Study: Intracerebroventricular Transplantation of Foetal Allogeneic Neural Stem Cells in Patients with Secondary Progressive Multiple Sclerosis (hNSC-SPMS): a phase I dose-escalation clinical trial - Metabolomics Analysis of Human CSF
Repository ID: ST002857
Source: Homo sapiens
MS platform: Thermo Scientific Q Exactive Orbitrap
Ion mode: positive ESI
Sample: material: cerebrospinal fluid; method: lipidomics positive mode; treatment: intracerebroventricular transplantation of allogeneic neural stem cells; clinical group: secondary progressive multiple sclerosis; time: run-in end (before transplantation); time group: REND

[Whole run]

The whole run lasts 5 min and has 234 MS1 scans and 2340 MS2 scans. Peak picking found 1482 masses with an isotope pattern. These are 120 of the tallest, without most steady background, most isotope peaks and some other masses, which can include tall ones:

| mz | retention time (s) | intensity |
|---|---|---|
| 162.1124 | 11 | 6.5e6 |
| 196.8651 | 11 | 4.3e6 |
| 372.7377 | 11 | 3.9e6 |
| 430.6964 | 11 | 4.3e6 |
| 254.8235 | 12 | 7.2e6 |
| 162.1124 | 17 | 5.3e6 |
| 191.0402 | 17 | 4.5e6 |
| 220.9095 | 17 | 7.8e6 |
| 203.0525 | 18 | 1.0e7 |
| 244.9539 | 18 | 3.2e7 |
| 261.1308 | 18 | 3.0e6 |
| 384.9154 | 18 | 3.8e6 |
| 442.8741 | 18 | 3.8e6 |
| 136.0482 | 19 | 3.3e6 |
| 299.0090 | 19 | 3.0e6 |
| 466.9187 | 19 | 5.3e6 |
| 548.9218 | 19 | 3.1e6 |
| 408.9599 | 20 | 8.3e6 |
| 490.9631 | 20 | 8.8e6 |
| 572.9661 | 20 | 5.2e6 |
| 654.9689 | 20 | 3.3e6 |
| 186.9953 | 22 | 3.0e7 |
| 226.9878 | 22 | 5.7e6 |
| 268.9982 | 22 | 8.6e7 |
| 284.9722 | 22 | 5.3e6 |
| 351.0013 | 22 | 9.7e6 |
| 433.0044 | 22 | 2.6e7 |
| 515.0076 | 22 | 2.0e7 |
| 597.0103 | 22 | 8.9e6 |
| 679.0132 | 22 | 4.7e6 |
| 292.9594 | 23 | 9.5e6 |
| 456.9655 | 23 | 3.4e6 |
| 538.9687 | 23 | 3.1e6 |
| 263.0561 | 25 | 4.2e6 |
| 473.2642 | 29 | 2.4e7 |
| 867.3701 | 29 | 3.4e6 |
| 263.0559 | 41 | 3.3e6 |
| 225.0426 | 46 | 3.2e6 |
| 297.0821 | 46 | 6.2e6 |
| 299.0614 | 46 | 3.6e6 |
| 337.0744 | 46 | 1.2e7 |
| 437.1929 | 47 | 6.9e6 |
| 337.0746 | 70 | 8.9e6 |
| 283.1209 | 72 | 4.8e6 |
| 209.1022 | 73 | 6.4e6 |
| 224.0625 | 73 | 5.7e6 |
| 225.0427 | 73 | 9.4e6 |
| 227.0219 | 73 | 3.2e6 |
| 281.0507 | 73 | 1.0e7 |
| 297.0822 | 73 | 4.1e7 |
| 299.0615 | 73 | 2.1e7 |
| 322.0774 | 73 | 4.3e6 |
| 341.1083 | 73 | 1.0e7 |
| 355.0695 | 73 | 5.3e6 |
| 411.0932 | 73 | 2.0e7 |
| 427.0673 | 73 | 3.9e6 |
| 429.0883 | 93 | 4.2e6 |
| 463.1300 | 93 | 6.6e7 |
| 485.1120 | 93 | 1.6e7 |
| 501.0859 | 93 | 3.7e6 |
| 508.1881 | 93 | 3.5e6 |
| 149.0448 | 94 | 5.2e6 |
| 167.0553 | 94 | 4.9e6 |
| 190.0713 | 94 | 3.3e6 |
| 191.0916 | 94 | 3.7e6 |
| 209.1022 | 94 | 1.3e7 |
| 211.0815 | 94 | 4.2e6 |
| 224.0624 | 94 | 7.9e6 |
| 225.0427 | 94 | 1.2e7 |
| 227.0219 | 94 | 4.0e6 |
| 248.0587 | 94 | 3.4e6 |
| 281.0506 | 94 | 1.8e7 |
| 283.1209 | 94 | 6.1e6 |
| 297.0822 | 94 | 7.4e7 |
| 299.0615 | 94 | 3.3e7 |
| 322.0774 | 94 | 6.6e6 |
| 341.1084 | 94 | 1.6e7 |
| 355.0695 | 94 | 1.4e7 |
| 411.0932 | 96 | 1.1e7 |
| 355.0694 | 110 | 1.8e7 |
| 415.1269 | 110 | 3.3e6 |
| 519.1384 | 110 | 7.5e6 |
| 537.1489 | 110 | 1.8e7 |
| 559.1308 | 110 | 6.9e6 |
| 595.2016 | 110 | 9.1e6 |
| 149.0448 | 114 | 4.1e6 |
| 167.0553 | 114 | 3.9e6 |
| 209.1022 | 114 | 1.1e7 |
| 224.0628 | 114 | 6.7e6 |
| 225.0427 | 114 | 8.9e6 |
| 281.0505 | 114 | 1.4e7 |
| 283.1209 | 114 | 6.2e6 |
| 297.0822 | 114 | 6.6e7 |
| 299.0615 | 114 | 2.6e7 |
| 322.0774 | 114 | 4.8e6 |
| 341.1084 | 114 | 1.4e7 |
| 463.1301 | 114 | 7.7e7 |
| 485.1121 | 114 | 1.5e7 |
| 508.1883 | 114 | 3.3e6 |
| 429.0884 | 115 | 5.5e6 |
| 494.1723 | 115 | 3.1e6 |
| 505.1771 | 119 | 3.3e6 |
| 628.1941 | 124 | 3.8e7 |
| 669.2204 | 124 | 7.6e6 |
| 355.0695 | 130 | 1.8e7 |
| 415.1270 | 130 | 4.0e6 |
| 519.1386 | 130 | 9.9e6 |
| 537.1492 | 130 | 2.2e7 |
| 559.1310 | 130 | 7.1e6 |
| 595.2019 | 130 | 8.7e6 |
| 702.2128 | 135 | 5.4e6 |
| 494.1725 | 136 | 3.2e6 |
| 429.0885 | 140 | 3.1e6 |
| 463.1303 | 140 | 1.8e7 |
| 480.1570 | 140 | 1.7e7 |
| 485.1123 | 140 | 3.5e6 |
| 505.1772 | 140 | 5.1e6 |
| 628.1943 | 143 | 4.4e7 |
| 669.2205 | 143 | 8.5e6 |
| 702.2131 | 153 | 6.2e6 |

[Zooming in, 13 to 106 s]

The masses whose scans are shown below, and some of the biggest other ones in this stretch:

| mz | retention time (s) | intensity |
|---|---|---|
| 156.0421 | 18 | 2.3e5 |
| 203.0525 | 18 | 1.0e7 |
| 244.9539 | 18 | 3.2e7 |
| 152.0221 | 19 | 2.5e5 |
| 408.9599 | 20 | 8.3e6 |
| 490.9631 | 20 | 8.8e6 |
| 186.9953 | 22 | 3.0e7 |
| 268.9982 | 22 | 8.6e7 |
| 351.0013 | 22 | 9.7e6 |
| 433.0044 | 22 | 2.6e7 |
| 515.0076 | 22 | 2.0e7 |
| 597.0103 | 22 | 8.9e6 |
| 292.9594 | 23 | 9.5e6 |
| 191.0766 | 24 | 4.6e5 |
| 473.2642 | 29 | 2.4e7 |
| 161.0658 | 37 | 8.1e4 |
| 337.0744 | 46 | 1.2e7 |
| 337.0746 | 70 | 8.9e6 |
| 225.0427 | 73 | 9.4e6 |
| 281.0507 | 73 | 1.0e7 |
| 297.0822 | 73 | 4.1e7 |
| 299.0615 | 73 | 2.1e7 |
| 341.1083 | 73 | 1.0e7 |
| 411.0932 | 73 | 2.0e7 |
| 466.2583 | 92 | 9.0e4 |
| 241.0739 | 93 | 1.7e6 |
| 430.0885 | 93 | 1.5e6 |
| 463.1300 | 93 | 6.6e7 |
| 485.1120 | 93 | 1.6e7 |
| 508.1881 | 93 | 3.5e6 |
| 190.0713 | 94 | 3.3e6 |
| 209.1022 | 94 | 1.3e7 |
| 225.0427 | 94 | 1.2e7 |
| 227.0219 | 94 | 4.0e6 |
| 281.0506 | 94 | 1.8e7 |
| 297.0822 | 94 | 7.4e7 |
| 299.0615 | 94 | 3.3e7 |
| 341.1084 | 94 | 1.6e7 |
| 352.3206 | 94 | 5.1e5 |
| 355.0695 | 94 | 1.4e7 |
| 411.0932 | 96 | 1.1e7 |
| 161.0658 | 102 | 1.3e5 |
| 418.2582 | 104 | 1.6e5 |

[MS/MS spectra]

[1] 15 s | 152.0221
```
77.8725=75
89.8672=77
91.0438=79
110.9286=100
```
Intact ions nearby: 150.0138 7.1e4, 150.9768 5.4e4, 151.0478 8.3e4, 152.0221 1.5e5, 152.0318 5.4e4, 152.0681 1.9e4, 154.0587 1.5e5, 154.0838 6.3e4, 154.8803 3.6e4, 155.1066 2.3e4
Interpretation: Reads as inorganic or metal-containing ion.

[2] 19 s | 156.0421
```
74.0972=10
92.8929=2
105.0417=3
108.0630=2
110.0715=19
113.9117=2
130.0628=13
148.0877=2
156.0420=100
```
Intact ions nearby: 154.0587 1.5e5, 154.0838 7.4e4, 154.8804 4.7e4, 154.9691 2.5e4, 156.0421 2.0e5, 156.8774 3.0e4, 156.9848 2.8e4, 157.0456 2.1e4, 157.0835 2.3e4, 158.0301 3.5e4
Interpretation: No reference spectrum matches. No confident formula.

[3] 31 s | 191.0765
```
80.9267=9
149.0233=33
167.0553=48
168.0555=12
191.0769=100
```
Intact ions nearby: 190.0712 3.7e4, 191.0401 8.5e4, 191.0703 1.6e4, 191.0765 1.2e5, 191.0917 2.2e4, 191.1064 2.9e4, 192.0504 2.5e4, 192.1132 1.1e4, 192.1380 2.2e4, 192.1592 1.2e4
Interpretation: Reads as siloxane background ion. The spectrum may be mixed.

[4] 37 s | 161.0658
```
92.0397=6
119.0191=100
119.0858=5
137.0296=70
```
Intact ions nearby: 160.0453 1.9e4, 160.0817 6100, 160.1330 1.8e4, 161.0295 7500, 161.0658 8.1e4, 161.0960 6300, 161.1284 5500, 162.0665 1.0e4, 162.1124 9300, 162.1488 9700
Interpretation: Likely magnesium adduct ion: MgC5H13O4+. A better scan would help confirm this.

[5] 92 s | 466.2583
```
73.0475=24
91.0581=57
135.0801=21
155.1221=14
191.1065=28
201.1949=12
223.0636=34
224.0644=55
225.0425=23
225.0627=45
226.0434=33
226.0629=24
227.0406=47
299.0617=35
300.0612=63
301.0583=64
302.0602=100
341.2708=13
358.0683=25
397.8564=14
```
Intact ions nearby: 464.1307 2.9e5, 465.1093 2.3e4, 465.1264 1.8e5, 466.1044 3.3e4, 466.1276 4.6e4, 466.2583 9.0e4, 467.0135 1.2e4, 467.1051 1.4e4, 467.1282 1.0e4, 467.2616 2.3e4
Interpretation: Best ion formula, uncertain: C28H36NO5+. This spectrum alone may not be enough to confirm it. Some main peaks are unassigned, so the spectrum may be mixed.

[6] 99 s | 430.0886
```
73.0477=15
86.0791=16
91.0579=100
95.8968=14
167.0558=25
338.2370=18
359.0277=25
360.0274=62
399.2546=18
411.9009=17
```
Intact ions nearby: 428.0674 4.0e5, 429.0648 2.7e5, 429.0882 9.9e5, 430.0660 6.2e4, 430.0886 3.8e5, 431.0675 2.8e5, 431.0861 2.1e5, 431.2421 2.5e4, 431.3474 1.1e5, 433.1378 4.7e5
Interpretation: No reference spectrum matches. Formula candidates: C20H20N3O4S2+ 0.17.

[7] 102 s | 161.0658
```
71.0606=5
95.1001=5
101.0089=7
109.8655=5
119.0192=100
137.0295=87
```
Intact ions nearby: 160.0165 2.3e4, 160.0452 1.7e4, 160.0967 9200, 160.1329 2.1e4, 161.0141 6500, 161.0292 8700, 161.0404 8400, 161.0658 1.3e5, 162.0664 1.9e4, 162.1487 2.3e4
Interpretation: Likely magnesium adduct ion: MgC5H13O4+. A better scan would help confirm this.

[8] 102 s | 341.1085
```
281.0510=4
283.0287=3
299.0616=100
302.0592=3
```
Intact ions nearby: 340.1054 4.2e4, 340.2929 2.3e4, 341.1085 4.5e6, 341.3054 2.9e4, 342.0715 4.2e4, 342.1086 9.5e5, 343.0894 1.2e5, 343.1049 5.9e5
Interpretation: Reads as siloxane background ion.

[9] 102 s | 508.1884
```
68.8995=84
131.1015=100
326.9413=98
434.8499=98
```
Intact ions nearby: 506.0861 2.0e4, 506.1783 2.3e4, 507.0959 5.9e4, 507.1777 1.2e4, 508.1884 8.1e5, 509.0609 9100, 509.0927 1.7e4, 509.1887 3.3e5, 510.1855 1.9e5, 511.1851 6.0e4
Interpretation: Reads as siloxane background ion. A better scan would help confirm this.

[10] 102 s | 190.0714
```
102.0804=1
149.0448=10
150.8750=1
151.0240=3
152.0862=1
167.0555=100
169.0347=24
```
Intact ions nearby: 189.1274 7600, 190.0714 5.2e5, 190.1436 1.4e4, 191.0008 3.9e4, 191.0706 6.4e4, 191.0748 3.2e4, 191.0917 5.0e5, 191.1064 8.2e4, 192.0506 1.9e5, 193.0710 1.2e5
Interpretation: Reads as siloxane background ion.

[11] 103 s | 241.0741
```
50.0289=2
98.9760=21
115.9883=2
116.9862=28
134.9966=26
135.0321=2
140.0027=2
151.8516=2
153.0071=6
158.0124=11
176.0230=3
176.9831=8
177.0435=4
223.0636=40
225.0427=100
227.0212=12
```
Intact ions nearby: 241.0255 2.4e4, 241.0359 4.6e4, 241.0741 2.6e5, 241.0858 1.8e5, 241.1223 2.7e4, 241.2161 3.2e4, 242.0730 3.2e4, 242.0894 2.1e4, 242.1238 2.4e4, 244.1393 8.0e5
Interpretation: Reads as siloxane background ion. The spectrum may be mixed.

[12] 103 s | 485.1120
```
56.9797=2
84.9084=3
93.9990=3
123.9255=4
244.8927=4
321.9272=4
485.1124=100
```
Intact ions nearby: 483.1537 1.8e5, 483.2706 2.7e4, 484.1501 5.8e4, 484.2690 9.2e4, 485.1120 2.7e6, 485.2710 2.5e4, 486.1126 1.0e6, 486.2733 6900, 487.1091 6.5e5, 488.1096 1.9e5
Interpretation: Best ion formula, uncertain: C23H21F3N2NaO3S+. Another ion of the same compound would help confirm this.

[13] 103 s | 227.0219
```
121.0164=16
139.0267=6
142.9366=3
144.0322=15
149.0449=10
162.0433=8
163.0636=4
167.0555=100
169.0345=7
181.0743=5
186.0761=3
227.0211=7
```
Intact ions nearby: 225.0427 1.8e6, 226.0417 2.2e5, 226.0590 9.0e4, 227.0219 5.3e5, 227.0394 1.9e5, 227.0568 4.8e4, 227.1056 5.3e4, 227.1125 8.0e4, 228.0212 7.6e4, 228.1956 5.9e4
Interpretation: Reads as siloxane background ion.

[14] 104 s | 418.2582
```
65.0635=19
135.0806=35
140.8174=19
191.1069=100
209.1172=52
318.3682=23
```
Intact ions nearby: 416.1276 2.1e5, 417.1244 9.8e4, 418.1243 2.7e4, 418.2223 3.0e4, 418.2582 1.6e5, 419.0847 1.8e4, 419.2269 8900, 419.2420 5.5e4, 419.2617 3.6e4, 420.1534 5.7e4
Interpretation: Best ion formula, uncertain: C24H36NO5+. Likely class: Benzene and substituted derivatives.
Structure candidates for C24H32O5 [M+NH4]+, most likely first: CC(C)OCC(O)COc1ccc(C(C)(C)c2ccc(OCC3CO3)cc2)cc1 (in silico) 0.14; not listed 0.86
Peak formulas, by exact mass: 209.1172 C12H17O3+; 191.1069 C12H15O2+; 135.0806 C9H11O+

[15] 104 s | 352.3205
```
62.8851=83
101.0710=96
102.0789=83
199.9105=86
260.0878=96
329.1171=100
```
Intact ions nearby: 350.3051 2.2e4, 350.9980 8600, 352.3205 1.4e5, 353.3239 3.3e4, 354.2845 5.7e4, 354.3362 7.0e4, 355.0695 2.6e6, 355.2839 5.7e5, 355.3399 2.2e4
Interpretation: Best ion formula, uncertain: C22H42NO2+. A better scan would help confirm this. Some main peaks are unassigned, so the spectrum may be mixed.

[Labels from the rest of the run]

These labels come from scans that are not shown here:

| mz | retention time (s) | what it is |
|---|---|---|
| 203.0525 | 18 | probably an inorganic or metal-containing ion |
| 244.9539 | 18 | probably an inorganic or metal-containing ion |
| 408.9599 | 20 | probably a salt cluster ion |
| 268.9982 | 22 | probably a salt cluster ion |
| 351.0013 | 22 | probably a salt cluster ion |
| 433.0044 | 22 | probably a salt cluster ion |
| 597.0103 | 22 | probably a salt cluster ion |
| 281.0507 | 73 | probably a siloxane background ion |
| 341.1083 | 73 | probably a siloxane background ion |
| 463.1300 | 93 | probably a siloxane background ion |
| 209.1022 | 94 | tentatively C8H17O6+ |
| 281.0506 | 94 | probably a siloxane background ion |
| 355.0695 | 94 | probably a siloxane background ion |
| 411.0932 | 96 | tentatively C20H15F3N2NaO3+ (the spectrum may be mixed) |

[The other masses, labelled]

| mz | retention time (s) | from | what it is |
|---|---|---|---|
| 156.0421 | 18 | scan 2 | unknown |
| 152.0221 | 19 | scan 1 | probably an inorganic or metal-containing ion |
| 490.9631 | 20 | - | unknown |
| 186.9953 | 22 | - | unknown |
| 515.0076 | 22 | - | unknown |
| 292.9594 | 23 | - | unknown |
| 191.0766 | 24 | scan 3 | probably a siloxane background ion |
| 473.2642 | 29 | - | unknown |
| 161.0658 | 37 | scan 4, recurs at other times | probably a magnesium adduct ion (perhaps background, or a peak's tail) |
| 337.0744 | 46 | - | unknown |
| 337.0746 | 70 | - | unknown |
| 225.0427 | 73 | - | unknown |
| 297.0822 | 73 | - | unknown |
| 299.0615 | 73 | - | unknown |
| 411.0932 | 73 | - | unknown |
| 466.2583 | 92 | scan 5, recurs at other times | tentatively C28H36NO5+ (the spectrum may be mixed) (perhaps background, or a peak's tail) |
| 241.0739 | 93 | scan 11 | probably a siloxane background ion |
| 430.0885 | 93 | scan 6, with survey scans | probably an isotope peak of 429.0883 |
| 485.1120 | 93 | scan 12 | tentatively C23H21F3N2NaO3S+ |
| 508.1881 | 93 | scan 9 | probably a siloxane background ion |
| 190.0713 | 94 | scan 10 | probably a siloxane background ion |
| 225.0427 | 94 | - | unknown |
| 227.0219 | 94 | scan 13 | probably a siloxane background ion |
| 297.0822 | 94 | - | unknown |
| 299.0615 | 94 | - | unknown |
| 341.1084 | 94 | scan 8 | probably a siloxane background ion |
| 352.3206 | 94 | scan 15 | tentatively C22H42NO2+ (the spectrum may be mixed) |
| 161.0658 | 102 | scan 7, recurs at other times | probably a magnesium adduct ion (perhaps background, or a peak's tail) |
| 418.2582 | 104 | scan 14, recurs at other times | tentatively C24H36NO5+ (perhaps background, or a peak's tail) |